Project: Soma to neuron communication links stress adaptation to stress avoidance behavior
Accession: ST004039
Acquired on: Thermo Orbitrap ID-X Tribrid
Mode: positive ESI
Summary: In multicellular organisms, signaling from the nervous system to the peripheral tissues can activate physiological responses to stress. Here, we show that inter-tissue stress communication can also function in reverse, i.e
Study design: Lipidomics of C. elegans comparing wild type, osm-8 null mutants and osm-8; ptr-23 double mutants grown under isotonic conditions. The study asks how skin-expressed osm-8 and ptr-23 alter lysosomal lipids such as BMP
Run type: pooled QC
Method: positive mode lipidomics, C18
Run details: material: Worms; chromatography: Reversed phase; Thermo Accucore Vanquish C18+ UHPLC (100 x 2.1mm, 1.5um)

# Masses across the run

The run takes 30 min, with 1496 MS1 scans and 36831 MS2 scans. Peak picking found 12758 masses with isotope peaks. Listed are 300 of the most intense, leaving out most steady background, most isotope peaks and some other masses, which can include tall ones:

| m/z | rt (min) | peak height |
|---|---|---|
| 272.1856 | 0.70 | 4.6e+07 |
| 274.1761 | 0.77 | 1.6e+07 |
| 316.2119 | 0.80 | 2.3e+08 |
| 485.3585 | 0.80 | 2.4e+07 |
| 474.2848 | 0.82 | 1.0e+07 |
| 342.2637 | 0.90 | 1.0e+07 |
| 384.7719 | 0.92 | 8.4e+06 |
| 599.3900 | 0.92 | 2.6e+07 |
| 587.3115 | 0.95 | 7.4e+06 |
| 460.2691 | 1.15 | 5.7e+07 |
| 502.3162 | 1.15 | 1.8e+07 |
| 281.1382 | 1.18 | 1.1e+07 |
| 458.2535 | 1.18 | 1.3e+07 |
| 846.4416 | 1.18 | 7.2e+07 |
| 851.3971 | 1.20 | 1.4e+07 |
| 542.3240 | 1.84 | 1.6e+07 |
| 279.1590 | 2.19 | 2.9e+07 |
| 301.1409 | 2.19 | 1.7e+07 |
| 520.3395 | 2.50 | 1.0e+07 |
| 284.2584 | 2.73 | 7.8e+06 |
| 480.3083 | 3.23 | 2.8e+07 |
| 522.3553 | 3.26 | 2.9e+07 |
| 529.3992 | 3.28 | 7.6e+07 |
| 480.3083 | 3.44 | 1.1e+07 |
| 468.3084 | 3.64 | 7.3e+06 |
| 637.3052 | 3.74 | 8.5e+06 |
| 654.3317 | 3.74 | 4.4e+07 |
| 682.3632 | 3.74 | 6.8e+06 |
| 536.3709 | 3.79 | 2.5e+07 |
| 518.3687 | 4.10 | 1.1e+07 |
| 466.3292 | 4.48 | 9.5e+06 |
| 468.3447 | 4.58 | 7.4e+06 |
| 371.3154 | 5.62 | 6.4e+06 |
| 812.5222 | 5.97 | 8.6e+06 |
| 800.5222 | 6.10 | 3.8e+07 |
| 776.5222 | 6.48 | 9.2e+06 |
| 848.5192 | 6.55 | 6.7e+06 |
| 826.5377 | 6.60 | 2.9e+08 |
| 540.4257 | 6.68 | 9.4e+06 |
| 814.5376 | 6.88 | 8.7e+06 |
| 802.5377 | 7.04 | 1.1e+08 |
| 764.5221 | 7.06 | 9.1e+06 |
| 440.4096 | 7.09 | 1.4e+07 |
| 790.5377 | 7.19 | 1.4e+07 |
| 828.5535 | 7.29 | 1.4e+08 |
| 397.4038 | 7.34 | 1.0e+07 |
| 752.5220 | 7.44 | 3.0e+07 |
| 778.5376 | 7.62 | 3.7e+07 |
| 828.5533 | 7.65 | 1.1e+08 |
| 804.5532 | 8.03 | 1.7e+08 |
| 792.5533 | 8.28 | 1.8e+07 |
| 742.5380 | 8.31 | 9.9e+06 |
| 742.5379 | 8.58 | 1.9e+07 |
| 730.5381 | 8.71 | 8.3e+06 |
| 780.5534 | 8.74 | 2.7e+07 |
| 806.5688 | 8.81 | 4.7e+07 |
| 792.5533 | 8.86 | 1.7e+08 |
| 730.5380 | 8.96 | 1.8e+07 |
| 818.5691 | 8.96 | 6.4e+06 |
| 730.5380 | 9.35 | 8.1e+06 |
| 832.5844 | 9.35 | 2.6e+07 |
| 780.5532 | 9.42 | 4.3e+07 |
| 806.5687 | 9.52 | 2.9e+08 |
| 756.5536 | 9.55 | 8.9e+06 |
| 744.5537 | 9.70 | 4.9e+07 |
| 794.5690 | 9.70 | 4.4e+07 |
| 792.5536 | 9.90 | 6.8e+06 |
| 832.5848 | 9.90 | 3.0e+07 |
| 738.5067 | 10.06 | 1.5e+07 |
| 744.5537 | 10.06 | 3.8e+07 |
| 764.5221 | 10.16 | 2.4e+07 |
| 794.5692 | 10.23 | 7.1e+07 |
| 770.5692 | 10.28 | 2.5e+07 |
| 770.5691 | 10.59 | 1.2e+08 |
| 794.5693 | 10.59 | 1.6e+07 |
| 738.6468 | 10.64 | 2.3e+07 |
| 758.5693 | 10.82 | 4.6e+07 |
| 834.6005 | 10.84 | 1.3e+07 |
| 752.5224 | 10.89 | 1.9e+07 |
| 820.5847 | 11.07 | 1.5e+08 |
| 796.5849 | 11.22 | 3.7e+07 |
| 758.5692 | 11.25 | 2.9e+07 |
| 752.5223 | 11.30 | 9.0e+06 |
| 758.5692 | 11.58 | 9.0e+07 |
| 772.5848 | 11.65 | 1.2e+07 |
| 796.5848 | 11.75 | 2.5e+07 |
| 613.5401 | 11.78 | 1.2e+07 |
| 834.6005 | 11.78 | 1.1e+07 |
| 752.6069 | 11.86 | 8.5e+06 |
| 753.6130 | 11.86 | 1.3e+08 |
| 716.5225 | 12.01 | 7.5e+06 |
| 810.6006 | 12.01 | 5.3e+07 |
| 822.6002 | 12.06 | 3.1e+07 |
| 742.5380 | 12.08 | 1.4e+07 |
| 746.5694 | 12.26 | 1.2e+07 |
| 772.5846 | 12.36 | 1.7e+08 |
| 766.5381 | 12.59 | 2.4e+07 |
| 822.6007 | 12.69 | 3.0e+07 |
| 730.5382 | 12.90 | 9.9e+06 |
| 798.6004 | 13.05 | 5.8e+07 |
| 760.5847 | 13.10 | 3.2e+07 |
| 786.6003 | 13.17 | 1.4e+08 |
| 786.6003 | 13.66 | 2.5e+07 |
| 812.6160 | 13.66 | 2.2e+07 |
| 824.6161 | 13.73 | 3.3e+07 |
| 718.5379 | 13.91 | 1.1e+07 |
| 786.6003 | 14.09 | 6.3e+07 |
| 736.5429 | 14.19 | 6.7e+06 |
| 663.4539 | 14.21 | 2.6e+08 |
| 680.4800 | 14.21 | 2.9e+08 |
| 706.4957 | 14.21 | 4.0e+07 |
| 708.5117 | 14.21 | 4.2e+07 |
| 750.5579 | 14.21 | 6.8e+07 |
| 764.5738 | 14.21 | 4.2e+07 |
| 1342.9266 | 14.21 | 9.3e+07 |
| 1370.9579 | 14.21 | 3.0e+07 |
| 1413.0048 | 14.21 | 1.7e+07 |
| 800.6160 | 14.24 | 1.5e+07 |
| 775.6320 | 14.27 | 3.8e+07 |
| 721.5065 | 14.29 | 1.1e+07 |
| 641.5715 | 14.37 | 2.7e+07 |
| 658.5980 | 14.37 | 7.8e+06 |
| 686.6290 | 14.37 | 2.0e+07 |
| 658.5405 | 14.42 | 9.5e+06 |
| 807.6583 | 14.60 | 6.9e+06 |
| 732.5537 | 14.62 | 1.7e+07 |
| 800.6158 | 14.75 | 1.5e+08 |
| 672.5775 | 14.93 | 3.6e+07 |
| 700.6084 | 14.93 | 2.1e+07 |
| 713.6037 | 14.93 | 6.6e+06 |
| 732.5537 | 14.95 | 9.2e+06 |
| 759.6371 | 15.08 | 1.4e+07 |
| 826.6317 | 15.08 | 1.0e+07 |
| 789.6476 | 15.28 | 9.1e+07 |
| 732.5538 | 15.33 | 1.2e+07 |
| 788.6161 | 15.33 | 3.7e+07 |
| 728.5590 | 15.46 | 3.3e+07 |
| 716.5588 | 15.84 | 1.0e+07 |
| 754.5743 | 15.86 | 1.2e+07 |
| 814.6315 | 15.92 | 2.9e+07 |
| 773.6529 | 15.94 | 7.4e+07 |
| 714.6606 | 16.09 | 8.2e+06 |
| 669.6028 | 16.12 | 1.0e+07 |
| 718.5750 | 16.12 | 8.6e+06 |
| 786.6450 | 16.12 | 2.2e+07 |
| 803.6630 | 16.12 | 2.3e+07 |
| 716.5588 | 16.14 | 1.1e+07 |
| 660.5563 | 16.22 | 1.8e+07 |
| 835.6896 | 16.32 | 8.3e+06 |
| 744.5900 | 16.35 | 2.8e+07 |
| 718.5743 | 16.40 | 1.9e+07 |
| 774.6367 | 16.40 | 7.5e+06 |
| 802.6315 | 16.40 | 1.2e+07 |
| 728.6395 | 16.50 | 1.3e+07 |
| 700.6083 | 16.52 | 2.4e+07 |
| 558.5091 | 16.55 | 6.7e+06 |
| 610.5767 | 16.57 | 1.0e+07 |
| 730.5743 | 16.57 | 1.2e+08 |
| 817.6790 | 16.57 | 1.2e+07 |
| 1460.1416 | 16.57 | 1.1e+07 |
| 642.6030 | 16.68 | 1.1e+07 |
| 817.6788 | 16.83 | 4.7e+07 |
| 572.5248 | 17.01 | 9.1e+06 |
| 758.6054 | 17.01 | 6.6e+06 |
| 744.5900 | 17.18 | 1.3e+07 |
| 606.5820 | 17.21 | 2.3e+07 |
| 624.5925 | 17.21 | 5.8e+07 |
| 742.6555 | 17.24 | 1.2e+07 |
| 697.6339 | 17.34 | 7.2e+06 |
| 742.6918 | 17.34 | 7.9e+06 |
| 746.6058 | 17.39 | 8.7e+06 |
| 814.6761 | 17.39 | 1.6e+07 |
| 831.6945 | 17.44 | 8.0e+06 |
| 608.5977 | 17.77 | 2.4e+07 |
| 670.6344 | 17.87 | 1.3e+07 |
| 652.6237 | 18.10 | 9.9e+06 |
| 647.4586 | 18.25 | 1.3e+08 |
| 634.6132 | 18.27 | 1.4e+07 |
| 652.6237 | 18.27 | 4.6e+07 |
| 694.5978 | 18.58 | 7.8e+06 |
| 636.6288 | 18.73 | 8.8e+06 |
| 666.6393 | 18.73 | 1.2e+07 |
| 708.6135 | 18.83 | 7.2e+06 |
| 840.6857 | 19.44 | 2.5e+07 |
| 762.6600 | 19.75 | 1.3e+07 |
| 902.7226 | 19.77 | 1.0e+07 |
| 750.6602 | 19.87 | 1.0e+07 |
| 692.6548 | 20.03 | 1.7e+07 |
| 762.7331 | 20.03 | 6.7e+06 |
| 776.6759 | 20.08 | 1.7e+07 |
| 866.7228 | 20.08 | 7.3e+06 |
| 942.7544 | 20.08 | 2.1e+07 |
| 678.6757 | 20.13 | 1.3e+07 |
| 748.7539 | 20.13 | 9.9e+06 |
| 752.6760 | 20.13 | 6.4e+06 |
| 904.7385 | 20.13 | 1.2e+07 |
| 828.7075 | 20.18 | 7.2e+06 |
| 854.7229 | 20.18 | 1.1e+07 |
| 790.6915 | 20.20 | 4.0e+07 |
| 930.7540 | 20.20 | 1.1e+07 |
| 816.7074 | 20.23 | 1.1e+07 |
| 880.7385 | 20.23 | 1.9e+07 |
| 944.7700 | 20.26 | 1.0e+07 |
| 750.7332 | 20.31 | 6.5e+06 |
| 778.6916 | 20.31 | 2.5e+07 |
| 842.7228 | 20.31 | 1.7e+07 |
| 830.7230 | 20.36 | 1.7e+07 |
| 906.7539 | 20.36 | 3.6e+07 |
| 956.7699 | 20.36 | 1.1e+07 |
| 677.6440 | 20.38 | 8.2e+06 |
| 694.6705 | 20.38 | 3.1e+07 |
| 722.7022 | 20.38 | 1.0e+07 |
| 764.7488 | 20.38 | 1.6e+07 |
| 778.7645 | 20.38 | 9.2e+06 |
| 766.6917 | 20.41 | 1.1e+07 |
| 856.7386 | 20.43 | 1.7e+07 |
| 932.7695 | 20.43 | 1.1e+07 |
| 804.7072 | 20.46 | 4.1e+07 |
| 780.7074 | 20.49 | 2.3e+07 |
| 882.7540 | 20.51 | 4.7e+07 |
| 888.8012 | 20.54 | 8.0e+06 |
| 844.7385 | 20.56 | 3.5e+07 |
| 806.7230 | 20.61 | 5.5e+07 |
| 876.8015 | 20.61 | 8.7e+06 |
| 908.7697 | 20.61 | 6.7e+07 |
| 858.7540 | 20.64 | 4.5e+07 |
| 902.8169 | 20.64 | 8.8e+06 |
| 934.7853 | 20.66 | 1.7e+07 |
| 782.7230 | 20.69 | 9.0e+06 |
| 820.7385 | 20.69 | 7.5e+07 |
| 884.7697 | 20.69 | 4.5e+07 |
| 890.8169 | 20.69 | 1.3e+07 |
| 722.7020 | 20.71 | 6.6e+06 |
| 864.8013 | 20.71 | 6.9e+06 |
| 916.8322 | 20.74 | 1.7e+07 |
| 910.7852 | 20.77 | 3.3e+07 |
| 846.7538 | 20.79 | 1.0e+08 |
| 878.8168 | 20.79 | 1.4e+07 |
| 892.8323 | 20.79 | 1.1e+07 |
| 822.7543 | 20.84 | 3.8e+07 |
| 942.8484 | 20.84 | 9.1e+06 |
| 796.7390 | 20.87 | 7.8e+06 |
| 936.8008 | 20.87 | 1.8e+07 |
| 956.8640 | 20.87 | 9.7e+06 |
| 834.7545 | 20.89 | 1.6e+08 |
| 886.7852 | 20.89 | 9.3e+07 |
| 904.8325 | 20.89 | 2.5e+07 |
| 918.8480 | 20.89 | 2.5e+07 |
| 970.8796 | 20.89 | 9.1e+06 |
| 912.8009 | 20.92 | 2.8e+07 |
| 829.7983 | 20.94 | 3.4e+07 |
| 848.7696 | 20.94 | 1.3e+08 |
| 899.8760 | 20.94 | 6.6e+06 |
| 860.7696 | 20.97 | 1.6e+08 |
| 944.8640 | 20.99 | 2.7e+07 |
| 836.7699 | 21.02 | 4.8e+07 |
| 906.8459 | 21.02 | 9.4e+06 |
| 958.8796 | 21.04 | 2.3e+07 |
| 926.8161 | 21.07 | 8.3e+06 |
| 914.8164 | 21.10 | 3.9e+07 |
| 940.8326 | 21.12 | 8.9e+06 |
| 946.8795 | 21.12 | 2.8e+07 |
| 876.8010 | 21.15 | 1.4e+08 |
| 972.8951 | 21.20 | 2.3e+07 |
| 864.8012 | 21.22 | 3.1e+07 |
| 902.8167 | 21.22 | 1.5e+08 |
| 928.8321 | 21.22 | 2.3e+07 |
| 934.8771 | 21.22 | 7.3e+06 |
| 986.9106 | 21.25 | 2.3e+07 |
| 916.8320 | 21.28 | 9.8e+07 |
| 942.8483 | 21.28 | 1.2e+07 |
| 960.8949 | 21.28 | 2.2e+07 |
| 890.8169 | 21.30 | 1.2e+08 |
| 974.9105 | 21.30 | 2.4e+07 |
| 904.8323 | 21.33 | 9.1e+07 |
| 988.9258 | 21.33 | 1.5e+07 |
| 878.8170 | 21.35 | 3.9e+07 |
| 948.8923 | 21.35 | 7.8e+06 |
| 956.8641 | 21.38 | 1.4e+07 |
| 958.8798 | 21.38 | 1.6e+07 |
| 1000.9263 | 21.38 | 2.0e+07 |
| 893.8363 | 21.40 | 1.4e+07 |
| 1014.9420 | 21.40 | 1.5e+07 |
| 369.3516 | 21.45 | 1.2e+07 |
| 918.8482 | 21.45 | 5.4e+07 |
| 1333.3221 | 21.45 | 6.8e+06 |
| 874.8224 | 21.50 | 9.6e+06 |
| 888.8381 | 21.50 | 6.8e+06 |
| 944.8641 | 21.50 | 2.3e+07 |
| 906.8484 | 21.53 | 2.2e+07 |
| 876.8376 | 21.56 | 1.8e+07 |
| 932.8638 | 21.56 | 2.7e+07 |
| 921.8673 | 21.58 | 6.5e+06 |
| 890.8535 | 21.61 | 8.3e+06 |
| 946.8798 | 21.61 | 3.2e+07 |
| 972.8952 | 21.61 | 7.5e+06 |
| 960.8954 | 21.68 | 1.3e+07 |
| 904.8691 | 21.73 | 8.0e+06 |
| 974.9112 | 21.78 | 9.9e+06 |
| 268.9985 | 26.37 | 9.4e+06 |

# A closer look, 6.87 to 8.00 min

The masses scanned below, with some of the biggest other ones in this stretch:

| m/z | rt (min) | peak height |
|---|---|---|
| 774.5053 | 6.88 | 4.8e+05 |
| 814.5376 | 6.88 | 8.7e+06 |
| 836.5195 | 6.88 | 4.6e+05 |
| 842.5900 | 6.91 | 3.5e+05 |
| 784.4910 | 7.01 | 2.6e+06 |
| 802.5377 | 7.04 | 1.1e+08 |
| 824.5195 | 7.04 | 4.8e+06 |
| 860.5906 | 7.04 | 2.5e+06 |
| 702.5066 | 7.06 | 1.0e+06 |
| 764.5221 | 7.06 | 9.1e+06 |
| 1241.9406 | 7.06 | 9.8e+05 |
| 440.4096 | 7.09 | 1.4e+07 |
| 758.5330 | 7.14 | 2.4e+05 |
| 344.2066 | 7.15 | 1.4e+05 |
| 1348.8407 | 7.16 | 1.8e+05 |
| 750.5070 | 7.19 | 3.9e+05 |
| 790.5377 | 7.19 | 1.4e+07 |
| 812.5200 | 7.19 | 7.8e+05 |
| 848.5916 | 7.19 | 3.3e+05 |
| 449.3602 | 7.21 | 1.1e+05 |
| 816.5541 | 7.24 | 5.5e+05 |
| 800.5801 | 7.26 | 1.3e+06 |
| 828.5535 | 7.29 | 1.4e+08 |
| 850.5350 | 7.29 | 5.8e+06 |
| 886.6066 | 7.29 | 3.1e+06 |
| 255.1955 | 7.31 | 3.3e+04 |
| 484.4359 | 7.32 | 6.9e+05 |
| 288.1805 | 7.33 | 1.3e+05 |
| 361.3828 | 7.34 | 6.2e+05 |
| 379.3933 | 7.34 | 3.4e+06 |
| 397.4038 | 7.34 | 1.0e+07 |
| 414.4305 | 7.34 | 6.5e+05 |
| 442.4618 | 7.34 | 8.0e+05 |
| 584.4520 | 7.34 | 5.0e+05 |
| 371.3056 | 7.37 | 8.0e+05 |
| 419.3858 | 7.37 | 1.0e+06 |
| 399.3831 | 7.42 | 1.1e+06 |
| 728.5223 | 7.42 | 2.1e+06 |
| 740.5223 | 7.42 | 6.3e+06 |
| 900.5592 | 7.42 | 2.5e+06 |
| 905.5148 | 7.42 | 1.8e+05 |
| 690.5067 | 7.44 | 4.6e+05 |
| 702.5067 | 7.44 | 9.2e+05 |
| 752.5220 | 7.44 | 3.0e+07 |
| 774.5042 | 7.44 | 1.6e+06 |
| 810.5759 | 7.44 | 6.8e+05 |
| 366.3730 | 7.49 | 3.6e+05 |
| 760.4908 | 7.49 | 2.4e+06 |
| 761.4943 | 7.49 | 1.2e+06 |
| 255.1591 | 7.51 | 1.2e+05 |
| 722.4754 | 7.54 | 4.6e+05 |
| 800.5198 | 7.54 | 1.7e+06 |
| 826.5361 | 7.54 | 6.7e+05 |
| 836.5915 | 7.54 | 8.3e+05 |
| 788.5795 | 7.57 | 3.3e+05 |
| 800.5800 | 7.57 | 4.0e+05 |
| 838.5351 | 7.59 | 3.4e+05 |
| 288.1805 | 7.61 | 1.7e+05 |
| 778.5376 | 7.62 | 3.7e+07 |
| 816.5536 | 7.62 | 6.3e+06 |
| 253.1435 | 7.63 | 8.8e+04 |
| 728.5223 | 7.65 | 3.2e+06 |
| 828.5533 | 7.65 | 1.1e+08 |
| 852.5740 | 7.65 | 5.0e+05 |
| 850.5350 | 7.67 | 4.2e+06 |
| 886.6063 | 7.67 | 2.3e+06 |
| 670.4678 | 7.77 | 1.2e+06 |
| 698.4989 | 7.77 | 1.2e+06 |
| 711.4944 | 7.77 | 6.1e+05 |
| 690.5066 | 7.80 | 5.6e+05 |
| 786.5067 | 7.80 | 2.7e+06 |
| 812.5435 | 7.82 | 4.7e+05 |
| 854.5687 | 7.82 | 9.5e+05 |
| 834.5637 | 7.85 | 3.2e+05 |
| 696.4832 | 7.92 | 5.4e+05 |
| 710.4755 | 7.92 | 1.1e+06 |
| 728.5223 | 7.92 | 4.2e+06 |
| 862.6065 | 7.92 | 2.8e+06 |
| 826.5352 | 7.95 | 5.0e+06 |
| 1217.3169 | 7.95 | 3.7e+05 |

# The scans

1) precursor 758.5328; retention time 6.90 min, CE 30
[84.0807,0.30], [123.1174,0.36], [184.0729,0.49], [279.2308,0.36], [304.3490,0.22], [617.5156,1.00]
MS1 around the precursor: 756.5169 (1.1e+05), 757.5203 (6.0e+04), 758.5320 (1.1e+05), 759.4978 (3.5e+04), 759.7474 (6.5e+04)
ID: The ion is C41H77NO9P+. Confidence 0.98.
Fragment ions: 84.0807 C5H10N+; 123.1174 C9H15+; 184.0729 C5H15NO4P+; 279.2308 C18H31O2+

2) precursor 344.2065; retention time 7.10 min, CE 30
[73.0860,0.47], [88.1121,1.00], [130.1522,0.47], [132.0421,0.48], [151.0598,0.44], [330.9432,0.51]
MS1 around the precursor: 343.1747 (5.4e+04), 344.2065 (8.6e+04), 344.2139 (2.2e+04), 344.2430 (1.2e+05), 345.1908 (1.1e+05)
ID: The ion is C17H30NO6+. This ion alone may not settle the call. Confidence 0.91.
Fragment ions: 88.1121 C5H14N+; 151.0598 C5H11O5+

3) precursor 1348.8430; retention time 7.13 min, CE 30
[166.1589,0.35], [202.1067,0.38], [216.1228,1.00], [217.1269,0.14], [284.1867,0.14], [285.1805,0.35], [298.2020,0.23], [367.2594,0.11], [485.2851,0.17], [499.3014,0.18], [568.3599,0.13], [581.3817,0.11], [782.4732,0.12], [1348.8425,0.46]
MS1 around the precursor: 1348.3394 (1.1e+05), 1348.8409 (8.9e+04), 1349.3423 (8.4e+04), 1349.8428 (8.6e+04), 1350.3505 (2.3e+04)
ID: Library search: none. No formula scored well. Small ions: 166.1589 C11H20N+. The spectrum may be mixed.

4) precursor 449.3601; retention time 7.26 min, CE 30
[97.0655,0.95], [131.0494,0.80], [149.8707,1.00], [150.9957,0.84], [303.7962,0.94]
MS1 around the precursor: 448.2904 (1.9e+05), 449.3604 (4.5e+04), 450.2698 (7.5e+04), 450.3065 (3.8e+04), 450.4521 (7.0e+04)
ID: The ion is C26H50NaO4+. This ion alone may not settle the call. Much of the strong signal is not assigned to this ion.

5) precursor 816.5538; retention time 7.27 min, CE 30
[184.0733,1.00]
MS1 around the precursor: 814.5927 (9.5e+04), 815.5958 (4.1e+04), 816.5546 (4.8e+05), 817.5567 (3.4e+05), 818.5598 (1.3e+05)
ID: Tentative composition C47H79NO8P+.
Fragment ions: 184.0733 C5H15NO4P+

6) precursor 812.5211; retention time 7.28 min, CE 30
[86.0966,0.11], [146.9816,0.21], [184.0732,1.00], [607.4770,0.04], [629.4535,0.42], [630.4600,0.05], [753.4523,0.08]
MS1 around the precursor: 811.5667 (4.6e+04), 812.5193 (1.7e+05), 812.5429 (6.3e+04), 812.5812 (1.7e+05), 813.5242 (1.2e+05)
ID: The ion is C45H76NNaO8P+. Confidence 0.98.
Fragment ions: 86.0966 C5H12N+; 146.9816 C2H5NaO4P+; 630.4600 C36H66NNaO4P+

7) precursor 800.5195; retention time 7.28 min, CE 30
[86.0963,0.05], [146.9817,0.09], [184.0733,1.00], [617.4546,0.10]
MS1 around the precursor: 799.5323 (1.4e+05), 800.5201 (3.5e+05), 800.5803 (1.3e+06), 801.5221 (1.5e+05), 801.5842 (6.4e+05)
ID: The ion is C44H76NNaO8P+. Confidence 0.98. Likely class: Glycerophospholipids.
Fragment ions: 86.0963 C5H12N+; 146.9817 C2H5NaO4P+

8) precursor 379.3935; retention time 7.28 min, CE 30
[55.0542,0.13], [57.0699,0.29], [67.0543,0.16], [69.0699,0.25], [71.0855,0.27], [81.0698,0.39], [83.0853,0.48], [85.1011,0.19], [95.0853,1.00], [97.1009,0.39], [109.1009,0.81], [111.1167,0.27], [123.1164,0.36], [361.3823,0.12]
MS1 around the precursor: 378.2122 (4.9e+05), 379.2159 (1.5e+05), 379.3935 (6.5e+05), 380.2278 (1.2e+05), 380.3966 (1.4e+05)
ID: The ion is C26H51O+. Confidence 0.95.
Fragment ions: 55.0542 C4H7+; 57.0699 C4H9+; 67.0543 C5H7+; 69.0699 C5H9+; 71.0855 C5H11+; 81.0698 C6H9+; 83.0853 C6H11+; 85.1011 C6H13+; 95.0853 C7H11+; 97.1009 C7H13+; 109.1009 C8H13+; 111.1167 C8H15+; 123.1164 C9H15+; 361.3823 C26H49+ (loss of H2O)

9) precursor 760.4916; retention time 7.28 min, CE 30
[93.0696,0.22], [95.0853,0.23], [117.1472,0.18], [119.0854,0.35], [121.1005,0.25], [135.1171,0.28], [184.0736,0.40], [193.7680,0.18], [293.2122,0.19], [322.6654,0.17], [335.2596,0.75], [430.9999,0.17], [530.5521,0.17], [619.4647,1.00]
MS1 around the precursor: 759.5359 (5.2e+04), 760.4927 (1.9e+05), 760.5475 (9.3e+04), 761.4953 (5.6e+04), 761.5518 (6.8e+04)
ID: The ion is C43H71NO8P+. Confidence 1.00.
Fragment ions: 93.0696 C7H9+; 95.0853 C7H11+; 119.0854 C9H11+; 121.1005 C9H13+; 135.1171 C10H15+; 184.0736 C5H15NO4P+; 335.2596 C24H33N+•

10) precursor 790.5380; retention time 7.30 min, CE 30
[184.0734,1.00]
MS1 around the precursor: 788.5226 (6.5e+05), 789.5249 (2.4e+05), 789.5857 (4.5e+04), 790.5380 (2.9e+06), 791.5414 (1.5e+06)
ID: The ion is C45H77NO8P+. Confidence 1.00.
Fragment ions: 184.0734 C5H15NO4P+

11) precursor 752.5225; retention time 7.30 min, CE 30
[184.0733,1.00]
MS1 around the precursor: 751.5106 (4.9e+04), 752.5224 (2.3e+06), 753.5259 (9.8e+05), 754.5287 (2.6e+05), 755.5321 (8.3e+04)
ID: Likely formula C42H74NO8P ([M+H]+, ion C42H75NO8P+). Confidence 0.99.
Fragment ions: 184.0733 C5H15NO4P+

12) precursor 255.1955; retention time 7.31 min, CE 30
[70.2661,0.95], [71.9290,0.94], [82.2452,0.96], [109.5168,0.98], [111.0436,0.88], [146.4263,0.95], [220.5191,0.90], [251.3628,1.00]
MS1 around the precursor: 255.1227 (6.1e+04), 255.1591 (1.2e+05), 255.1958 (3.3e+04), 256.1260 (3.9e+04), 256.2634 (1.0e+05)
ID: Tentative composition C15H27O3+. A better scan would help confirm this. Much of the strong signal is not assigned to this ion. The spectrum may be mixed.

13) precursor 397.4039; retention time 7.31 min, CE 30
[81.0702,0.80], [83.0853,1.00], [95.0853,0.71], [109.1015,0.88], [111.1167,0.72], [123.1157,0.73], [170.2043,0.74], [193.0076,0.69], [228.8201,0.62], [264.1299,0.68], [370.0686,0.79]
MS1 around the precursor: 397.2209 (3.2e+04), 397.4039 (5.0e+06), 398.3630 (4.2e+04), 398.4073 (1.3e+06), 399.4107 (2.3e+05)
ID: The ion is C26H53O2+. Confidence 0.95.
Possible structures for C26H52O2 [M+H]+ (probability): hexacosanoate, CCCCCCCCCCCCCCCCCCCCCCCCCC(=O)O (13%); Ethyl tetracosanoate, CCCCCCCCCCCCCCCCCCCCCCCC(=O)OCC (3%); CCC(C)(CC1CCCC(CCC(C)CCCC(C)C)C1)OCCC(C)(C)O (3%); none of these (81%)
Fragment ions: 81.0702 C6H9+; 83.0853 C6H11+; 95.0853 C7H11+; 109.1015 C8H13+; 111.1167 C8H15+; 123.1157 C9H15+

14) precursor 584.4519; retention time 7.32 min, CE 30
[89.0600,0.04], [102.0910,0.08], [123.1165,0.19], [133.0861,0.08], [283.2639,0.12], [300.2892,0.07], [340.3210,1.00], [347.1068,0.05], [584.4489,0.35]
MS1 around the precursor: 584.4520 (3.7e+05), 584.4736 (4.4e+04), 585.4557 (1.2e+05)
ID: The ion is C33H62NO7+. Confidence 0.99.
Fragment ions: 102.0910 C5H12NO+; 123.1165 C9H15+; 300.2892 C18H38NO2+; 340.3210 C21H42NO2+; 584.4489 precursor

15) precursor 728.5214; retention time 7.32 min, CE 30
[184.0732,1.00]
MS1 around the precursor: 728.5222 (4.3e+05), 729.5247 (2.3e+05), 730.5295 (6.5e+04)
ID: Lipid: PC 32:3 (C40H74NO8P, [M+H]+).
Fragment ions: 184.0732 C5H15NO4P+

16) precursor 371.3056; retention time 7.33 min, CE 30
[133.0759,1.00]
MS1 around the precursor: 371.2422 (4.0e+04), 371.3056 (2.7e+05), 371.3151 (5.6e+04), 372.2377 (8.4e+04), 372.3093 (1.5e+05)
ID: Likely formula C24H38N2O ([M+H]+, ion C24H39N2O+). Confidence 0.90.
Fragment ions: 133.0759 C8H9N2+

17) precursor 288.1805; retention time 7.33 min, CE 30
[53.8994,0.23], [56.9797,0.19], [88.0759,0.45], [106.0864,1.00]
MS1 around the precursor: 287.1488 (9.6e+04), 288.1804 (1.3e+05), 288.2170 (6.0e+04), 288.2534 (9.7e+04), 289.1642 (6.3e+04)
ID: The ion is C14H26NO5+. Confidence 0.90.
Fragment ions: 88.0759 C4H10NO+; 106.0864 C4H12NO2+

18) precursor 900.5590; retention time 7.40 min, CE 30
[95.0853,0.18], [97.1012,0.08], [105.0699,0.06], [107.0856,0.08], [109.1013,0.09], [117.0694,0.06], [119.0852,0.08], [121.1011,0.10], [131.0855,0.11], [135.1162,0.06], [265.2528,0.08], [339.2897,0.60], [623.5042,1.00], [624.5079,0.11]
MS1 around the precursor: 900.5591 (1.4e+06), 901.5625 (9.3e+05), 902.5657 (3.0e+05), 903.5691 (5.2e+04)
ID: The ion is C47H83NO13P+. Confidence 0.91.
Fragment ions: 95.0853 C7H11+; 97.1012 C7H13+; 105.0699 C8H9+; 107.0856 C8H11+; 109.1013 C8H13+; 117.0694 C9H9+; 119.0852 C9H11+; 121.1011 C9H13+; 131.0855 C10H11+; 135.1162 C10H15+; 265.2528 C18H33O+; 339.2897 C21H39O3+

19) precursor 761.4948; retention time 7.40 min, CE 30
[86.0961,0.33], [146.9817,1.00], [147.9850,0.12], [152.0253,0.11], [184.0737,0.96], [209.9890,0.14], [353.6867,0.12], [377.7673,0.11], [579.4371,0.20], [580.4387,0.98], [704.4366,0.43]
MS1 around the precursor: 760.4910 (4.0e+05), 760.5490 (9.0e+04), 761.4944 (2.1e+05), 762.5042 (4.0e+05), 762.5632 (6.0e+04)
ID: The ion is C43H71NO8P+. What was isolated is the M+1 isotope of that ion. Confidence 0.96.

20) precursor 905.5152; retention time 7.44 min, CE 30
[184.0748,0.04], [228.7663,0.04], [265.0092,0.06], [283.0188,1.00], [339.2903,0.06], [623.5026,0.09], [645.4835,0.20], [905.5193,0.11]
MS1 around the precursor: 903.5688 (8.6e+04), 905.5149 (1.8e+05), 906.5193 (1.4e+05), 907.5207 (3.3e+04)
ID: Lipid PI 38:6 (C47H79O13P, [M+Na]+); chains and positions are not fixed. Confidence 0.97.
Fragment ions: 283.0188 C6H13NaO9P+; 623.5026 C41H67O4+; 905.5193 precursor

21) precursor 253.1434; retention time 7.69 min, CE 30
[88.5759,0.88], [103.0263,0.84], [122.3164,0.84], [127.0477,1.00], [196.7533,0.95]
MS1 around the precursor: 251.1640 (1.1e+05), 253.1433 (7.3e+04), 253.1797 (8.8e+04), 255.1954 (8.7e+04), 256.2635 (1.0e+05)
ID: Tentative composition C14H21O4+. A better scan would help confirm this. Much of the strong signal is not assigned to this ion. The spectrum may be mixed.

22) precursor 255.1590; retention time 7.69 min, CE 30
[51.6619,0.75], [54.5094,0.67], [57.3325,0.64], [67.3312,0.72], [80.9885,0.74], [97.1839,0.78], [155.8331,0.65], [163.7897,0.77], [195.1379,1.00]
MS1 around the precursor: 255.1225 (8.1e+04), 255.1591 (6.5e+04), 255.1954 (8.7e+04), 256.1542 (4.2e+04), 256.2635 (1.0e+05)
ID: Tentative composition C14H23O4+. A better scan would help confirm this. Much of the strong signal is not assigned to this ion. The spectrum may be mixed.

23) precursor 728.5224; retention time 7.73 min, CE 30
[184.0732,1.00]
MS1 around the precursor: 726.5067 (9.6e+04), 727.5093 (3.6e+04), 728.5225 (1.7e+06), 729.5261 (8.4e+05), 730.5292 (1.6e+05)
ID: Lipid PC 32:3 (C40H74NO8P, [M+H]+); chains and positions are not fixed. Confidence 0.97.
Fragment ions: 184.0732 C5H15NO4P+

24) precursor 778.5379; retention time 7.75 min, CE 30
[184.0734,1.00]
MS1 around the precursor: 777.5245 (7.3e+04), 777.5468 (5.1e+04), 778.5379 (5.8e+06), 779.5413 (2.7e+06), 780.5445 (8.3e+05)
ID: Likely formula C44H76NO8P ([M+H]+, ion C44H77NO8P+). Confidence 0.97.
Fragment ions: 184.0734 C5H15NO4P+

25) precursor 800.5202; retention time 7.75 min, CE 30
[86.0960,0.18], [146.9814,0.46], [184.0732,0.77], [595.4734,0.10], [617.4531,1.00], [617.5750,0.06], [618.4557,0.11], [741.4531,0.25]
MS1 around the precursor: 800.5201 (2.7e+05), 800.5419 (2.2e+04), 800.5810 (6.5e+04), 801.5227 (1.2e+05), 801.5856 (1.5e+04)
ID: Likely formula C44H76NO8P ([M+Na]+, ion C44H76NNaO8P+). Confidence 0.95. Likely class: Glycerophospholipids.
Fragment ions: 86.0960 C5H12N+; 146.9814 C2H5NaO4P+

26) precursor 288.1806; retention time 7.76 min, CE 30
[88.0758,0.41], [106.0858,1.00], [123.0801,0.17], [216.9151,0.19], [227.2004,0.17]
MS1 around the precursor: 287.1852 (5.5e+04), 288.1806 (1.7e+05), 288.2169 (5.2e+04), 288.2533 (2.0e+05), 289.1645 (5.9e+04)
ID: The ion is C14H26NO5+. Confidence 0.97.
Possible structures for C14H25NO5 [M+H]+ (probability): O=C(O)CC1(CC(=O)N(CCO)CCO)CCCCC1 (16%); none of these (84%)
Fragment ions: 88.0758 C4H10NO+; 106.0858 C4H12NO2+; 123.0801 C8H11O+

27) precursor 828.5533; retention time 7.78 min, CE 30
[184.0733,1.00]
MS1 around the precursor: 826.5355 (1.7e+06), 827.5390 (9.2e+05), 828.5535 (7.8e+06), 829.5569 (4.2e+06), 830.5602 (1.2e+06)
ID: Likely formula C48H78NO8P ([M+H]+, ion C48H79NO8P+). Confidence 0.99.
Fragment ions: 184.0733 C5H15NO4P+

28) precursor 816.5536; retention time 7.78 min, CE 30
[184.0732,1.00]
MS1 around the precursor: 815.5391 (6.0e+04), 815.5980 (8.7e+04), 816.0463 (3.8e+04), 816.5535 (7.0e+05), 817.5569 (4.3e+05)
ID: Tentative composition C47H79NO8P+.
Fragment ions: 184.0732 C5H15NO4P+

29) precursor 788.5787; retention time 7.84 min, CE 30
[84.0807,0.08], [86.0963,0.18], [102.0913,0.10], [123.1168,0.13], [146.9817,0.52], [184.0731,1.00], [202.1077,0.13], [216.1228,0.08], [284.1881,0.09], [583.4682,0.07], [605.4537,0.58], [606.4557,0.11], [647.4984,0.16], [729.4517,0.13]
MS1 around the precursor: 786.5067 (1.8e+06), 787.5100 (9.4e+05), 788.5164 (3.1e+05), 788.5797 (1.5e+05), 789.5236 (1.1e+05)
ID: A weak lead: PS O-37:2, C43H82NO9P, [M+H]+. A better scan would help confirm this. Confidence 0.66. The spectrum may be mixed.
Fragment ions: 84.0807 C5H10N+; 86.0963 C5H12N+; 102.0913 C5H12NO+; 123.1168 C9H15+; 184.0731 C5H15NO4P+; 202.1077 C9H16NO4+; 216.1228 C10H18NO4+; 583.4682 C31H68O7P+; 605.4537 C33H66O7P+; 647.4984 C36H72O7P+

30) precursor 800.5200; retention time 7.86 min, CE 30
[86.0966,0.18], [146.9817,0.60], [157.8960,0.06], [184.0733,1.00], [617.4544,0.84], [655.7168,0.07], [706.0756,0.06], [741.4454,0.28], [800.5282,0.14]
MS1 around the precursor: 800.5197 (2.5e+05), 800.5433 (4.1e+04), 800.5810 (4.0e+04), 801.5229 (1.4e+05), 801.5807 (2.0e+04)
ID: Tentative composition C44H76NNaO8P+. Confidence 0.66.
Fragment ions: 86.0966 C5H12N+; 146.9817 C2H5NaO4P+; 741.4454 C41H67NaO8P+ (loss of C3H9N); 800.5282 precursor

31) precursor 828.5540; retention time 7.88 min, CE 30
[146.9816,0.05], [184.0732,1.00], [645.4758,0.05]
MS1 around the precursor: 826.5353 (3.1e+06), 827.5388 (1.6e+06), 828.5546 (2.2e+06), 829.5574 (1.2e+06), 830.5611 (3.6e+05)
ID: Probably PC 40:9, C48H78NO8P, as [M+H]+. Confidence 0.85.
Fragment ions: 184.0732 C5H15NO4P+

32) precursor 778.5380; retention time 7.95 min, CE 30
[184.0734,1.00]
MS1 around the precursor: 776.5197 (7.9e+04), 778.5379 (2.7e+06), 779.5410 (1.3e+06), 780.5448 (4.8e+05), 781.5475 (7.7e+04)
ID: Likely formula C44H76NO8P ([M+H]+, ion C44H77NO8P+). Confidence 0.97.
Fragment ions: 184.0734 C5H15NO4P+

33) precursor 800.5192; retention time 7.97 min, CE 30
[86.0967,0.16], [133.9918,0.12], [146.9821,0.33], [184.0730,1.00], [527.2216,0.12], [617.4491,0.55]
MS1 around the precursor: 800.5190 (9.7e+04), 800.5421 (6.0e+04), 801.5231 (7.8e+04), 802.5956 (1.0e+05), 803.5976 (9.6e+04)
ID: The ion is C44H76NNaO8P+. Confidence 0.98.
Fragment ions: 86.0967 C5H12N+; 146.9821 C2H5NaO4P+; 617.4491 C32H67NaO7P+

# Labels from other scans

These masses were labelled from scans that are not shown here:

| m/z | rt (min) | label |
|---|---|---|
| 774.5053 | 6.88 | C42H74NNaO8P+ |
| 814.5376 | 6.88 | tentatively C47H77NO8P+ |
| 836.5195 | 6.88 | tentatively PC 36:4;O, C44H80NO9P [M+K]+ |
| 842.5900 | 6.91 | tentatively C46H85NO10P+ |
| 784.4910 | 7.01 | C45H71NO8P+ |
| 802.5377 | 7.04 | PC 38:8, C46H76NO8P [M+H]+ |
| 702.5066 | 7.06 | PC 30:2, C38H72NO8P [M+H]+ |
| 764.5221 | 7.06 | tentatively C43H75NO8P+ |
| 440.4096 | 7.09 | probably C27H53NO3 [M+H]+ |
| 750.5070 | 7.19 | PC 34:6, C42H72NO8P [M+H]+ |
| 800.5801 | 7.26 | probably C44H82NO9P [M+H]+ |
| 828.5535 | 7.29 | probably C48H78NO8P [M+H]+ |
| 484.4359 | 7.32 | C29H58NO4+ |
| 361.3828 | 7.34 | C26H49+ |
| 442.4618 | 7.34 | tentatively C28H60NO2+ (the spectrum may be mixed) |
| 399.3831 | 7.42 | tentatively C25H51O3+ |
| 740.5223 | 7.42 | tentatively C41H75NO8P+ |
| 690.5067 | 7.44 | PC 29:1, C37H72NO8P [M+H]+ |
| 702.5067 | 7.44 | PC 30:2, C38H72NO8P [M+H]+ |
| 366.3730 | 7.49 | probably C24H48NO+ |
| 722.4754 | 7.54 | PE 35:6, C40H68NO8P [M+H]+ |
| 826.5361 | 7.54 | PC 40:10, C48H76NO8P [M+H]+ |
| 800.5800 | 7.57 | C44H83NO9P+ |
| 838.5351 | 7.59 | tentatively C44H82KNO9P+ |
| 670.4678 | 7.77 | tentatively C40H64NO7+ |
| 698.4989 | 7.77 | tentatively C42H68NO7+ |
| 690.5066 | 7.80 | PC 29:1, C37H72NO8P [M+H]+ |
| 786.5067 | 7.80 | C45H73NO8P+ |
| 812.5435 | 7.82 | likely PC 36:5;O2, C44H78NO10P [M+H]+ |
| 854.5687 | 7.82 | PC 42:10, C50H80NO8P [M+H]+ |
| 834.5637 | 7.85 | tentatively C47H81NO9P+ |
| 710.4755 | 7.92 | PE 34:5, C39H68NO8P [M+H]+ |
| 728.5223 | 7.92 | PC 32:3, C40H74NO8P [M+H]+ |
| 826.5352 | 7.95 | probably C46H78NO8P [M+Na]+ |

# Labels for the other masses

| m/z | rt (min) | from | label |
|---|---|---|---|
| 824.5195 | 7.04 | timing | probably [M+Na]+ of the molecule that gives 802.5377 (PC 38:8) |
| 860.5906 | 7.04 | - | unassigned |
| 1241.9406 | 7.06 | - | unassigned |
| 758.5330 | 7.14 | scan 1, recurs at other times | C41H77NO9P+ (perhaps background, or a peak's tail) |
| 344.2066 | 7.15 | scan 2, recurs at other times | probably C17H30NO6+ (perhaps background, or a peak's tail) |
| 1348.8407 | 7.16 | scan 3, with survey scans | probably an isotope peak of 1348.3398 |
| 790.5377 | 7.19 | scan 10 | C45H77NO8P+ |
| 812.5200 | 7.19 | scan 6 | C45H76NNaO8P+ |
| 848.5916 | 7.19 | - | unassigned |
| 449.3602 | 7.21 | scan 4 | probably C26H50NaO4+ (the spectrum may be mixed) |
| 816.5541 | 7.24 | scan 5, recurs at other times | tentatively C47H79NO8P+ (perhaps background, or a peak's tail) |
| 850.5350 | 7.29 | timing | probably [M+Na]+ of the molecule that gives 828.5535 (C48H78NO8P) |
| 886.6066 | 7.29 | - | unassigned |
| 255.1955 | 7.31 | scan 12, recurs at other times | tentatively C15H27O3+ (the spectrum may be mixed) (perhaps background, or a peak's tail) |
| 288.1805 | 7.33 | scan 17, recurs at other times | C14H26NO5+ (perhaps background, or a peak's tail) |
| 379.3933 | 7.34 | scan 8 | C26H51O+ |
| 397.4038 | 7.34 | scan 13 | C26H53O2+, which with 419.3858 and 414.4305 fits [M+H]+ of C26H52O2 |
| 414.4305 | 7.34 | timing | probably [M+NH4]+ of the molecule that gives 397.4038 (C26H52O2) |
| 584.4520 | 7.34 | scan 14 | C33H62NO7+ |
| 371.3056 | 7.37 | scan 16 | probably C24H38N2O [M+H]+ |
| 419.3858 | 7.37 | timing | probably [M+Na]+ of the molecule that gives 397.4038 (C26H52O2) |
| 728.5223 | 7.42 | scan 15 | PC 32:3, C40H74NO8P [M+H]+ |
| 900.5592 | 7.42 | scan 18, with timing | probably [M+NH4]+ of the molecule that gives 905.5148 (PI 38:6) |
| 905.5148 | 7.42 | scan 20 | PI 38:6, C47H79O13P [M+Na]+ |
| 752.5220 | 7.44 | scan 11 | probably C42H74NO8P [M+H]+ |
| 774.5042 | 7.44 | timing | probably [M+Na]+ of the molecule that gives 752.5220 (C42H74NO8P) |
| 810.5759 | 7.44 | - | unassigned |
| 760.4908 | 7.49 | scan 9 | C43H71NO8P+ |
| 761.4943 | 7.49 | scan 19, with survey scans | probably an isotope peak of 760.4908 |
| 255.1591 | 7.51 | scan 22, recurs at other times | tentatively C14H23O4+ (the spectrum may be mixed) (perhaps background, or a peak's tail) |
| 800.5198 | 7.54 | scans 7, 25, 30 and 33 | probably C44H76NO8P [M+Na]+ |
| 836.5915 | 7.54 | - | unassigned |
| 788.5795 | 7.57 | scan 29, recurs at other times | tentatively PS O-37:2, C43H82NO9P [M+H]+ (the spectrum may be mixed) (perhaps background, or a peak's tail) |
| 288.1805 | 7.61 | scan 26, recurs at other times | C14H26NO5+ (perhaps background, or a peak's tail) |
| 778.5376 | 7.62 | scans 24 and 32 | probably C44H76NO8P [M+H]+ |
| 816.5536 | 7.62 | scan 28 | tentatively C47H79NO8P+ |
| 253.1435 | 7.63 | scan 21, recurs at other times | tentatively C14H21O4+ (the spectrum may be mixed) (perhaps background, or a peak's tail) |
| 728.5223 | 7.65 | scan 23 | PC 32:3, C40H74NO8P [M+H]+ |
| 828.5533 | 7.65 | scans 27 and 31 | likely PC 40:9, C48H78NO8P [M+H]+ |
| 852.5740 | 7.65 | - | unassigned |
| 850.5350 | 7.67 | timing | probably [M+Na]+ of the molecule that gives 828.5533 (likely PC 40:9) |
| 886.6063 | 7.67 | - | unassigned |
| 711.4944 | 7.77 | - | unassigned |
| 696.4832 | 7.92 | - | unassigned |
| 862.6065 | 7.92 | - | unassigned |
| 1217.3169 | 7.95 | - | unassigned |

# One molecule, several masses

- At 7.04 min, 2 masses probably come from one molecule, PC 38:8 (C46H76NO8P): 802.5377 [M+H]+ and 824.5195 [M+Na]+.
- At 7.29 min, 2 masses probably come from one molecule, C48H78NO8P: 828.5535 [M+H]+ and 850.5350 [M+Na]+.
- At 7.34 min, 3 masses probably come from one molecule, C26H52O2: 397.4038 [M+H]+, 419.3858 [M+Na]+ and 414.4305 [M+NH4]+.
- At 7.42 min, 2 masses probably come from one molecule, PI 38:6 (C47H79O13P): 905.5148 [M+Na]+ and 900.5592 [M+NH4]+.
- At 7.44 min, 2 masses probably come from one molecule, C42H74NO8P: 752.5220 [M+H]+ and 774.5042 [M+Na]+.
- At 7.65 min, 2 masses probably come from one molecule, likely PC 40:9 (C48H78NO8P): 828.5533 [M+H]+ and 850.5350 [M+Na]+.